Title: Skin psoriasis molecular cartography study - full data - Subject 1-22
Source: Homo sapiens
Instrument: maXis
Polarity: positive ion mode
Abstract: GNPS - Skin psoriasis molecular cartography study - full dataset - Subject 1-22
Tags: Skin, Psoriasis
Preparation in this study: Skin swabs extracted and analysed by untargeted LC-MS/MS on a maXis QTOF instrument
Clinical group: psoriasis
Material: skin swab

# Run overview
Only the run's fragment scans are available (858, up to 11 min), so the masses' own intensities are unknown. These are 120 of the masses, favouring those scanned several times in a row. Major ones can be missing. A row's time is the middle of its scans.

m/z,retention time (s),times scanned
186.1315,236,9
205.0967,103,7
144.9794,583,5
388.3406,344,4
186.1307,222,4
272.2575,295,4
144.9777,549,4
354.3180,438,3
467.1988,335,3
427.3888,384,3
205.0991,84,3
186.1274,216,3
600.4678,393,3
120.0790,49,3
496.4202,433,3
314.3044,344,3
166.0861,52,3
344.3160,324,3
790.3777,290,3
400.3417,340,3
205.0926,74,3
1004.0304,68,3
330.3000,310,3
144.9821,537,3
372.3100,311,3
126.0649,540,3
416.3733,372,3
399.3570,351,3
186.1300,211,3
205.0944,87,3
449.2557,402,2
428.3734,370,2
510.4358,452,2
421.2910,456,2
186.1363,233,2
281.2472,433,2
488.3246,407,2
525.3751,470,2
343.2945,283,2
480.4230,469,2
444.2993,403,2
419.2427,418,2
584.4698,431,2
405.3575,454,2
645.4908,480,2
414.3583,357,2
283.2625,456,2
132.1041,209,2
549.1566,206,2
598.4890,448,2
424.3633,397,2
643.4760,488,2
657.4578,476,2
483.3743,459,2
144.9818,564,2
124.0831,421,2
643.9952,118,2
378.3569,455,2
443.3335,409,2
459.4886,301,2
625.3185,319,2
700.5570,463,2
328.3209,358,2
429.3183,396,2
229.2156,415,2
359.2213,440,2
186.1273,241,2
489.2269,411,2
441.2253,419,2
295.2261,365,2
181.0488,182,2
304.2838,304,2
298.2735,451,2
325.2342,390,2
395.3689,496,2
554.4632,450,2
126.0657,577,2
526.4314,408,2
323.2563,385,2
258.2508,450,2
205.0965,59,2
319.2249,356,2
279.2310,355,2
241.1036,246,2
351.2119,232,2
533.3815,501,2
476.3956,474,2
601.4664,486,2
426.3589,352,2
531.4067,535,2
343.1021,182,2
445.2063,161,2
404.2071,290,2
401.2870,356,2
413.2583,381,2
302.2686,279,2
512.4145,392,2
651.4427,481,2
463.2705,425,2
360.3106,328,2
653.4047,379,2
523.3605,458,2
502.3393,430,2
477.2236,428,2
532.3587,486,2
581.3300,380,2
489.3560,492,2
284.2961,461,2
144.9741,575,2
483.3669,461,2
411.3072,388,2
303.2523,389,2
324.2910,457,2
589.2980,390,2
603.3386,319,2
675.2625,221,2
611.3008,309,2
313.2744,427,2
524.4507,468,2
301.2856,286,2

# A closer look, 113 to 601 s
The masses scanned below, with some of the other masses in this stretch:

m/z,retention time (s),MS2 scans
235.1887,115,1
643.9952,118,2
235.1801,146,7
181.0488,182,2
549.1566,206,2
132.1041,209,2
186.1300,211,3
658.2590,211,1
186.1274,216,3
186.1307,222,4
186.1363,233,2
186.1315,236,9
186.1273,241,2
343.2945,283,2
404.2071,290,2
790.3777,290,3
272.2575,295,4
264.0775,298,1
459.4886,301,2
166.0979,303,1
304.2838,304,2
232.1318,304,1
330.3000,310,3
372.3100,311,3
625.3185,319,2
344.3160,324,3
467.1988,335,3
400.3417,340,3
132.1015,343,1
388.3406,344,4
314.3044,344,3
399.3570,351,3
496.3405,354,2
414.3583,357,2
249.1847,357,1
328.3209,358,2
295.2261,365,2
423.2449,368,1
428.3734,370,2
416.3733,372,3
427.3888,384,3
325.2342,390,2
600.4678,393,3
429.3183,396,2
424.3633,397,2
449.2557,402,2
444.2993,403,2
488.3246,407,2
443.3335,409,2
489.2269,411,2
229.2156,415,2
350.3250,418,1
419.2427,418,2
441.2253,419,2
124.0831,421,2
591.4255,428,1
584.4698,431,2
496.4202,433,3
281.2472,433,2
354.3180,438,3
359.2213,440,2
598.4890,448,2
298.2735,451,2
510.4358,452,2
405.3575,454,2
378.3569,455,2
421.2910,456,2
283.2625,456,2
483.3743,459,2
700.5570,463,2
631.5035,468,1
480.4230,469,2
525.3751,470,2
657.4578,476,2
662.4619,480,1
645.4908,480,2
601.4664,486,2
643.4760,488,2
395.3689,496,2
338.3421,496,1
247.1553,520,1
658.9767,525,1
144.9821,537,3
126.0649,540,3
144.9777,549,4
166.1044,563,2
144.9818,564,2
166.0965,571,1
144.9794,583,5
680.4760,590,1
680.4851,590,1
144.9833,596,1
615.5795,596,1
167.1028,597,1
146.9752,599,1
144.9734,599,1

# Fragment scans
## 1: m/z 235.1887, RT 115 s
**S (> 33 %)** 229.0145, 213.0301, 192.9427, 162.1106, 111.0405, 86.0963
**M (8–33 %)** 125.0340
Fragments with one fitting formula: 86.0963 C5H12N+. Possible markers: 86.0963 (leucine or isoleucine immonium). No confident formula. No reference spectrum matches.

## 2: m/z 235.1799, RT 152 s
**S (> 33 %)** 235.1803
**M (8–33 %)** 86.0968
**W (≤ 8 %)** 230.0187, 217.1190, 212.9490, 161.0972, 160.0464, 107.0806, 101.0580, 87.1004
C14H23N2O+; most likely C14H22N2O as [M+H]+. No structure assigned.
Assigned peaks: 235.1803 C14H23N2O+ (precursor); 86.0968 C5H12N+

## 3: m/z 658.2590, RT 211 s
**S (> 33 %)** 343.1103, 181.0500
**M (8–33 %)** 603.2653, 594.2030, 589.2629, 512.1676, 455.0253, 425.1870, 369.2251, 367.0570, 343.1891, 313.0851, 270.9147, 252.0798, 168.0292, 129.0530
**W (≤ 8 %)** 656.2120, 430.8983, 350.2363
Ion formula probably C34H41O13+. What was isolated is the M+1 isotope of that ion.

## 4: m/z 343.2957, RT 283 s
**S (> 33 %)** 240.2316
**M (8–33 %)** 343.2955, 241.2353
The ion is C19H39N2O3+. Class: Carboxylic acids and derivatives.
Assigned peaks: 343.2955 C19H39N2O3+ (precursor); 240.2316 C15H30NO+

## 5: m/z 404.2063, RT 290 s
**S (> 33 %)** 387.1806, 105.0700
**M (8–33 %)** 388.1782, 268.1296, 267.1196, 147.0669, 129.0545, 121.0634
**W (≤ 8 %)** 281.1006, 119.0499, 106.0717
C22H30NO6+; most likely C22H26O6 as [M+NH4]+. No structure assigned.
Assigned peaks: 387.1806 C22H27O6+ (loss of NH3); 129.0545 C6H9O3+; 105.0700 C8H9+
Possible structures for C22H26O6 [M+NH4]+ (probability): Cc1ccc(C2OC3COC(c4ccc(C)cc4)OC3C(C(O)CO)O2)cc1: 0.47; Cc1cccc(C2OC3COC(c4cccc(C)c4)OC3C(C(O)CO)O2)c1: 0.06; Cc1ccccc1C1OC2COC(c3ccccc3C)OC2C(C(O)CO)O1: 0.05; Cc1ccc(C2OCC(C3OC(c4ccc(C)cc4)OC3C(O)CO)O2)cc1: 0.04; not listed: 0.38

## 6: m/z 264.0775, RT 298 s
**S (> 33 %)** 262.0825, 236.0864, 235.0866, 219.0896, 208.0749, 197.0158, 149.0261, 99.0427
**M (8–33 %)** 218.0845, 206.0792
Ion formula probably C15H10N3O2+.

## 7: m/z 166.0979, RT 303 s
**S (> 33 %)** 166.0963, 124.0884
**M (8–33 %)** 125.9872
Ion formula probably C8H12N3O+. A better scan would help confirm this.

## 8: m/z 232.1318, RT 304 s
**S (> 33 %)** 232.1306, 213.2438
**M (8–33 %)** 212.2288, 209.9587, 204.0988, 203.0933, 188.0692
Ion formula probably C14H18NO2+.

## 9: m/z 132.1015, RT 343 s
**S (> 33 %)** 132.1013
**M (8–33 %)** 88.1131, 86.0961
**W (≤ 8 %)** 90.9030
C6H14NO2+; most likely C6H13NO2 as [M+H]+. No structure assigned.
Assigned peaks: 132.1013 C6H14NO2+ (precursor); 88.1131 C5H14N+ (loss of CO2); 86.0961 C5H12N+ (loss of CH2O2)
Possible structures for C6H13NO2 [M+H]+ (probability): Leucine, CC(C)CC(N)C(=O)O: 0.28; Isoleucine, CCC(C)C(N)C(=O)O: 0.03; not listed: 0.69

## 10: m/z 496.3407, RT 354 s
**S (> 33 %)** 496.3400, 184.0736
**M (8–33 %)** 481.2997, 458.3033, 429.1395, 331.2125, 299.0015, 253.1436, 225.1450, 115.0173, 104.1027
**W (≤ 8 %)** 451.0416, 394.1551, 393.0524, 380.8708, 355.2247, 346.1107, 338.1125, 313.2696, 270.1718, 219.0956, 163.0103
The ion is C24H51NO7P+. Class: Glycerophospholipids.
Assigned peaks: 496.3400 C24H51NO7P+ (precursor); 355.2247 C16H36O6P+; 270.1718 C14H24NO4+; 253.1436 C14H21O4+; 184.0736 C5H15NO4P+

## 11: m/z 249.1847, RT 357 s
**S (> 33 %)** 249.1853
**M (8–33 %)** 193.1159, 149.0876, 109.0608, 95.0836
Ion formula probably C16H25O2+.

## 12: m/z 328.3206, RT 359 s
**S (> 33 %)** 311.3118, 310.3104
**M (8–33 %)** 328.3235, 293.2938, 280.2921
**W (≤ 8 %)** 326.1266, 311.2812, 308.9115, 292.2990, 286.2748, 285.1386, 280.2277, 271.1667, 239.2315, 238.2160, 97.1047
The ion is C20H42NO2+.
Assigned peaks: 328.3235 C20H42NO2+ (precursor); 310.3104 C20H40NO+ (loss of H2O); 292.2990 C20H38N+ (loss of 2 H2O); 286.2748 C17H36NO2+ (loss of C3H6)
Possible structures for C20H41NO2 [M+H]+ (probability): N,N-Dimethylsphingosine, CCCCCCCCCCCCCC=CC(O)C(CO)N(C)C: 0.06; 2-(methylamino)nonadec-4-ene-1,3-diol, CCCCCCCCCCCCCCC=CC(O)C(CO)NC: 0.04; not listed: 0.90

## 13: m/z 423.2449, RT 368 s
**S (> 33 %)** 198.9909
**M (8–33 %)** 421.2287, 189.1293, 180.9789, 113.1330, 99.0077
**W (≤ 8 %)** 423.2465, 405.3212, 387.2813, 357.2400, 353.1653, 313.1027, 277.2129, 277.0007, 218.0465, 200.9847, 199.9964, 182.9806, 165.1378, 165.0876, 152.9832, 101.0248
Fragments with one fitting formula: 113.1330 C8H17+, 99.0077 C4H3O3+. No confident formula. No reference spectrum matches.

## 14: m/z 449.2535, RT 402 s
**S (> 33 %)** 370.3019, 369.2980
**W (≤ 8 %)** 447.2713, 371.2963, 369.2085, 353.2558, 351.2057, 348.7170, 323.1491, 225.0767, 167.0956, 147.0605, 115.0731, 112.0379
Tentatively 2-[2-(2-tetradecoxyethoxy)ethoxy]ethyl hydrogen sulfate, CCCCCCCCCCCCCCOCCOCCOCCOS(=O)(=O)O or a related isomer (C20H42O7S, [M+Na]+). Class: Organic sulfuric acids and derivatives.
Assigned peaks: 369.2980 C20H42NaO4+ (loss of SO3)

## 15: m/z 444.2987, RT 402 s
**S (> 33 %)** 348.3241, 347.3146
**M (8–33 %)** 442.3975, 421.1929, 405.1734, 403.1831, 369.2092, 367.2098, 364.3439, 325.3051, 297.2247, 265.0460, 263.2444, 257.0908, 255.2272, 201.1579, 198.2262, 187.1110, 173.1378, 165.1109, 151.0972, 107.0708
Appears at about the same time as scan 14, and the two masses fit one molecule, C20H42O7S, as [M+Na]+ there and [M+NH4]+ here. The ion is then C20H46NO7S+.
Assigned peaks: 347.3146 C20H43O4+ (loss of H3NO3S); 297.2247 C18H33OS+; 187.1110 C13H15O+; 165.1109 C7H17O4+; 151.0972 C6H15O4+; 107.0708 C4H11O3+

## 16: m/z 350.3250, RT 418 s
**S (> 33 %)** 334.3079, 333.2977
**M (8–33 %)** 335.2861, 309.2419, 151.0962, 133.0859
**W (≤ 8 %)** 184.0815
C19H44NO4+; most likely C19H40O4 as [M+NH4]+. No structure assigned.
Assigned peaks: 333.2977 C19H41O4+ (loss of NH3); 151.0962 C6H15O4+
Possible structures for C19H40O4 [M+NH4]+ (probability): 2-[2-(2-tridecoxyethoxy)ethoxy]ethanol, CCCCCCCCCCCCCOCCOCCOCCO: 0.50; 2-[2-[2-(11-methyldodecoxy)ethoxy]ethoxy]ethanol, CC(C)CCCCCCCCCCOCCOCCOCCO: 0.08; not listed: 0.42

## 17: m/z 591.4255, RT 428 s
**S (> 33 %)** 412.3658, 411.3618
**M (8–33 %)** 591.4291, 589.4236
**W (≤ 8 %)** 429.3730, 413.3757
C35H59O7+; most likely C35H58O7 as [M+H]+. No structure assigned.
Assigned peaks: 429.3730 C29H49O2+; 413.3757 C29H49O+; 411.3618 C29H47O+
Possible structures for C35H58O7 [M+H]+ (probability): CCC(CCC(C)C1CCC2C3C(=O)C=C4CC(OC5OC(CO)C(O)C(O)C5O)CCC4(C)C3CCC12C)C(C)C: 0.47; not listed: 0.53

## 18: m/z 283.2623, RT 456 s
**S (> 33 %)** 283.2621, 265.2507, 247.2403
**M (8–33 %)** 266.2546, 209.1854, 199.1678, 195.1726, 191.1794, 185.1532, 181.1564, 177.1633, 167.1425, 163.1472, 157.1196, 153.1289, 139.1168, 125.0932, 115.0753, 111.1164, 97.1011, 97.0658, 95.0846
The ion is C18H35O2+.
Assigned peaks: 283.2621 C18H35O2+ (precursor); 265.2507 C18H33O+ (loss of H2O); 247.2403 C18H31+ (loss of 2 H2O); 199.1678 C12H23O2+ (loss of C6H12); 185.1532 C11H21O2+ (loss of C7H14); 167.1425 C11H19O+; 115.0753 C6H11O2+; 111.1164 C8H15+; 97.1011 C7H13+; 97.0658 C6H9O+; 95.0846 C7H11+

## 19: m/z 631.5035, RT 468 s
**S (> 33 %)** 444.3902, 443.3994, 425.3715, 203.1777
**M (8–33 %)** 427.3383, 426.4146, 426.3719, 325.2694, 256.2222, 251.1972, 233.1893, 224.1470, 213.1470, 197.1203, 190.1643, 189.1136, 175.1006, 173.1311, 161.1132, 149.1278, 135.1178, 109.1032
Fragments with one fitting formula: 149.1278 C6H17N2O2+, 135.1178 C10H15+. No confident formula. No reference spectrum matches.

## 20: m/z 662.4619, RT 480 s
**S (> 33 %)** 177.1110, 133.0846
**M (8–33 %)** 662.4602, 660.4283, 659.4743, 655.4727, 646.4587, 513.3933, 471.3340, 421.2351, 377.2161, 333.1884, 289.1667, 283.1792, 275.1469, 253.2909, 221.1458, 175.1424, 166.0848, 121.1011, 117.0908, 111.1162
Fragments with one fitting formula: 121.1011 C9H13+, 111.1162 C8H15+. No confident formula. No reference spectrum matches.

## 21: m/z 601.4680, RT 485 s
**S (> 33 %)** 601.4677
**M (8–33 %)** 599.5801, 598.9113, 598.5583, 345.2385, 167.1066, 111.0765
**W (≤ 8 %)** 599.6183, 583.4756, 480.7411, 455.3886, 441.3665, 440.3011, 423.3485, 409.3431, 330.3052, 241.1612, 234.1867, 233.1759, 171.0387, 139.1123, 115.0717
Fragments with one fitting formula: 171.0387 C6H7N2O4+, 139.1123 C9H15O+. No confident formula. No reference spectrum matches.

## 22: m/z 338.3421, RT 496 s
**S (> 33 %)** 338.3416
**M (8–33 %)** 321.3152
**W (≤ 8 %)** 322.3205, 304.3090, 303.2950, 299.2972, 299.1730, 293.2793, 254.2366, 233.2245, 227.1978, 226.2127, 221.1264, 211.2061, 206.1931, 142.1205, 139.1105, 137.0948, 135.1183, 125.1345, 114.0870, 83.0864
The ion is C22H44NO+.
Assigned peaks: 338.3416 C22H44NO+ (precursor); 321.3152 C22H41O+ (loss of NH3); 211.2061 C14H27O+; 139.1105 C9H15O+; 137.0948 C9H13O+; 83.0864 C6H11+

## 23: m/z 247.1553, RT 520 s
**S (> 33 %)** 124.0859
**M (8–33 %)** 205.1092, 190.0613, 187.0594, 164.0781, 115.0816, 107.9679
Losses from the precursor: C3H6 to 205.1092. Formula candidates: C13H19N4O+, score 0.10. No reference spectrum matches.

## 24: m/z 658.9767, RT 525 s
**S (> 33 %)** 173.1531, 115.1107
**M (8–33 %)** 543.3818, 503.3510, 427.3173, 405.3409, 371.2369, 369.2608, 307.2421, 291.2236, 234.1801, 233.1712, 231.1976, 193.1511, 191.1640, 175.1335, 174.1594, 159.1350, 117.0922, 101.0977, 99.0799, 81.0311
No confident formula. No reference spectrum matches.

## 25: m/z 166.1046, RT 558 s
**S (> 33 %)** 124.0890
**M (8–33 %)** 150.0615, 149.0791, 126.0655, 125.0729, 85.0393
Losses from the precursor: NH3 to 149.0791. No confident formula. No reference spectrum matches.

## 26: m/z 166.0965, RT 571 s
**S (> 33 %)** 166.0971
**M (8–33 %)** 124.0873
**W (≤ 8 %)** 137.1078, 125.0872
C8H12N3O+; most likely C8H11N3O as [M+H]+. No structure assigned. A better scan would help confirm this.
Assigned peaks: 166.0971 C8H12N3O+ (precursor); 124.0873 C6H10N3+ (loss of C2H2O)

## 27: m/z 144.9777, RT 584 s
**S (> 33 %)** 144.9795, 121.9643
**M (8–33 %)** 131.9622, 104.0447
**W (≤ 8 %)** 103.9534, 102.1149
Likely inorganic or metal-containing ion. A better scan would help confirm this.

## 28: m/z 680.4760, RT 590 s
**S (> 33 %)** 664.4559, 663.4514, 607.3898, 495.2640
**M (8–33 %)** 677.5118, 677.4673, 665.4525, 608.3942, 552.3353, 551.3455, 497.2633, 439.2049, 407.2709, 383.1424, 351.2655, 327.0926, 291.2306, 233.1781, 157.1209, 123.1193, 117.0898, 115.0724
[M+NH4]+ of C42H63O4P, probably Tris(2,4-di-tert-butylphenyl)phosphate, CC(C)(C)c1ccc(OP(=O)(Oc2ccc(C(C)(C)C)cc2C(C)(C)C)Oc2ccc(C(C)(C)C)cc2C(C)(C)C)c(C(C)(C)C)c1. A better scan would help confirm this.
Assigned peaks: 665.4525 C41H64NO4P+•; 664.4559 C42H65O4P+•; 663.4514 C42H64O4P+ (loss of NH3); 607.3898 C38H56O4P+ (loss of C4H11N); 552.3353 C34H49O4P+•; 495.2640 C30H40O4P+; 439.2049 C26H32O4P+; 407.2709 C24H40O3P+; 383.1424 C22H24O4P+
Possible structures for C42H63O4P [M+NH4]+ (probability): Tris(2,4-di-tert-butylphenyl)phosphate, CC(C)(C)c1ccc(OP(=O)(Oc2ccc(C(C)(C)C)cc2C(C)(C)C)Oc2ccc(C(C)(C)C)cc2C(C)(C)C)c(C(C)(C)C)c1: 0.75; not listed: 0.25

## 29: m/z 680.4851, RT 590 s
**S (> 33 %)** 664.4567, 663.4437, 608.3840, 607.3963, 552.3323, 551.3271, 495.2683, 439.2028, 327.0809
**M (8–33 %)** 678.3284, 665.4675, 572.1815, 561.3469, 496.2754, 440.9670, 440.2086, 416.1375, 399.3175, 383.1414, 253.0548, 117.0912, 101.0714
Ion formula probably C42H67NO4P+.
Assigned peaks: 664.4567 C42H65O4P+•; 608.3840 C37H55NO4P+ (loss of C5H12); 551.3271 C34H48O4P+; 496.2754 C30H41O4P+•; 495.2683 C30H40O4P+; 439.2028 C26H32O4P+; 383.1414 C22H24O4P+

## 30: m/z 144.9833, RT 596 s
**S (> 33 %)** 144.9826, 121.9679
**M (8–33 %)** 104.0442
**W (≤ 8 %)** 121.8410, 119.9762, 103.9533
Ion formula probably C5H2N2NaS+. A better scan would help confirm this.

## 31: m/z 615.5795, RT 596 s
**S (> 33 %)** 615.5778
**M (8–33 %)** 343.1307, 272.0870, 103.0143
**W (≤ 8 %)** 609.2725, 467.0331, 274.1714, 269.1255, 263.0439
The ion is C38H76N2NaO2+. This ion alone may not settle the call.

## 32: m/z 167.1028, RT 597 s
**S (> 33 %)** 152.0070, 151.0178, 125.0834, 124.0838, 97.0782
Ion formula probably C6H11N6+.

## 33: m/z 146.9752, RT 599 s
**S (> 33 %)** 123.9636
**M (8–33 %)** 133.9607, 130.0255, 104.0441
Likely inorganic or metal-containing ion.

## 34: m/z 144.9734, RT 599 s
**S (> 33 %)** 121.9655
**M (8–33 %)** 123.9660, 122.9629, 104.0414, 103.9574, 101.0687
Likely inorganic or metal-containing ion.

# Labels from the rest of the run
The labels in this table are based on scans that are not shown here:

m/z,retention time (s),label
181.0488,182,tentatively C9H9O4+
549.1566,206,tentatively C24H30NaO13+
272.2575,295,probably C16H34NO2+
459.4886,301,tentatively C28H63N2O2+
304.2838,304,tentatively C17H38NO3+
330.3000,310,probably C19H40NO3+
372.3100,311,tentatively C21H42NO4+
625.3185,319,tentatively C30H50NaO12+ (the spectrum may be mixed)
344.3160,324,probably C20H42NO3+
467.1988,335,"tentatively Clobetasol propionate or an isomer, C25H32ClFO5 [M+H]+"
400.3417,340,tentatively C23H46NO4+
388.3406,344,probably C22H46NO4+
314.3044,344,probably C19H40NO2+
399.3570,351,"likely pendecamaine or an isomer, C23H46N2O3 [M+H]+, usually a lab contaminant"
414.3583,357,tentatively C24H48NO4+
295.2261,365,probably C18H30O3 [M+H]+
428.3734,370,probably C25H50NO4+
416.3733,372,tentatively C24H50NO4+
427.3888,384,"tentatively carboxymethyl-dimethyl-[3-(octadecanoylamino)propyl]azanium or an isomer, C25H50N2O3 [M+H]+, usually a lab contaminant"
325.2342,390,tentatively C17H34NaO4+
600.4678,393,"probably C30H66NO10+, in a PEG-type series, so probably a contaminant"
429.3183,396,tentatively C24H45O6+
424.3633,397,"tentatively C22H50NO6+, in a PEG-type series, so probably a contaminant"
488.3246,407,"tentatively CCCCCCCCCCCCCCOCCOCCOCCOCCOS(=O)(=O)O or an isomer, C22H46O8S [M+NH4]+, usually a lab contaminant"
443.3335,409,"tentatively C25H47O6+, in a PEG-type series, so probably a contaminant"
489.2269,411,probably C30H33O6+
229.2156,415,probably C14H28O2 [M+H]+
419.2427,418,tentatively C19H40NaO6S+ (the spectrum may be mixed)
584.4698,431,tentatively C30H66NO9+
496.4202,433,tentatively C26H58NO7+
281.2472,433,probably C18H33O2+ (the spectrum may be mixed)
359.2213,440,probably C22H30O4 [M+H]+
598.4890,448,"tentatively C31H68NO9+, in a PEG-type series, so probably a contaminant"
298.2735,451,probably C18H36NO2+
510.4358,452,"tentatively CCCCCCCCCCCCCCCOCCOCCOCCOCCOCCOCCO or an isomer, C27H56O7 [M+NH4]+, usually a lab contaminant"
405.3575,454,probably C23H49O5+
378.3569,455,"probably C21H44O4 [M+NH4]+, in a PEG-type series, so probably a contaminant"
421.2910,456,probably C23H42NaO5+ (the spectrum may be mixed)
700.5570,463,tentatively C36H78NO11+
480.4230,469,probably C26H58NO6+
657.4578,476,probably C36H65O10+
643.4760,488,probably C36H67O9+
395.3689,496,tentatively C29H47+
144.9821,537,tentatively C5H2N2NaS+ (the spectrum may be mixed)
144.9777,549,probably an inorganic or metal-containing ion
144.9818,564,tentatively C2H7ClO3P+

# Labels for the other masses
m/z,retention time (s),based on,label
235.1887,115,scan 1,not assigned
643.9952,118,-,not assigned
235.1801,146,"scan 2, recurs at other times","probably C14H22N2O [M+H]+ (perhaps background, or a peak's tail)"
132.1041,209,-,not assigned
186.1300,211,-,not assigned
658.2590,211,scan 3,perhaps an isotope peak of C34H41O13+
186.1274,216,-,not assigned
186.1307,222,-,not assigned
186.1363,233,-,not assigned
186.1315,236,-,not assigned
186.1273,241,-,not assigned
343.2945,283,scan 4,C19H39N2O3+
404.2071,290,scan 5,probably C22H26O6 [M+NH4]+
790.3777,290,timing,probably [2M+NH4]+ of the molecule that gives 404.2071 (C22H26O6)
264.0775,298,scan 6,tentatively C15H10N3O2+
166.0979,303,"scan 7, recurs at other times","tentatively C8H12N3O+ (perhaps background, or a peak's tail)"
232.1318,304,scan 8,tentatively C14H18NO2+
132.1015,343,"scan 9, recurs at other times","probably C6H13NO2 [M+H]+ (perhaps background, or a peak's tail)"
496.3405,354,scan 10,C24H51NO7P+
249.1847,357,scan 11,tentatively C16H25O2+
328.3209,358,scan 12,C20H42NO2+
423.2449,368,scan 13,not assigned
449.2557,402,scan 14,"tentatively 2-[2-(2-tetradecoxyethoxy)ethoxy]ethyl hydrogen sulfate or an isomer, C20H42O7S [M+Na]+, usually a lab contaminant"
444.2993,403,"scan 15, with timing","probably [M+NH4]+ of the molecule that gives 449.2557 (C20H42O7S), usually a lab contaminant"
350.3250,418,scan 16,probably C19H40O4 [M+NH4]+
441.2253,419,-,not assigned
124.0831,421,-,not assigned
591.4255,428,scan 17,probably C35H58O7 [M+H]+
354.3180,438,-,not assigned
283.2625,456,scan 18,C18H35O2+
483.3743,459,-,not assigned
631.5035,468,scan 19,not assigned
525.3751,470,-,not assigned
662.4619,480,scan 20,not assigned
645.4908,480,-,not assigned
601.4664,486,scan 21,not assigned
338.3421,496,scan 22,C22H44NO+
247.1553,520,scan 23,not assigned
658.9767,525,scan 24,not assigned
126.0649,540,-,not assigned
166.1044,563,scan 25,not assigned
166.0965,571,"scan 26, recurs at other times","probably C8H11N3O [M+H]+ (perhaps background, or a peak's tail)"
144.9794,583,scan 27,probably an inorganic or metal-containing ion
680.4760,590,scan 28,"likely Tris(2,4-di-tert-butylphenyl)phosphate, C42H63O4P [M+NH4]+, usually a lab contaminant"
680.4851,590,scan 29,tentatively C42H67NO4P+
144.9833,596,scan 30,tentatively C5H2N2NaS+
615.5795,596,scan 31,probably C38H76N2NaO2+
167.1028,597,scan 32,tentatively C6H11N6+
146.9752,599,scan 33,probably an inorganic or metal-containing ion
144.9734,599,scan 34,probably an inorganic or metal-containing ion

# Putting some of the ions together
- At 290 s, 2 masses probably come from one molecule, C22H26O6: 404.2071 [M+NH4]+ and 790.3777 [2M+NH4]+.
- At 402 s, 2 masses probably come from one molecule, tentatively 2-[2-(2-tetradecoxyethoxy)ethoxy]ethyl hydrogen sulfate or an isomer (C20H42O7S), usually a lab contaminant: 449.2557 [M+Na]+ and 444.2993 [M+NH4]+.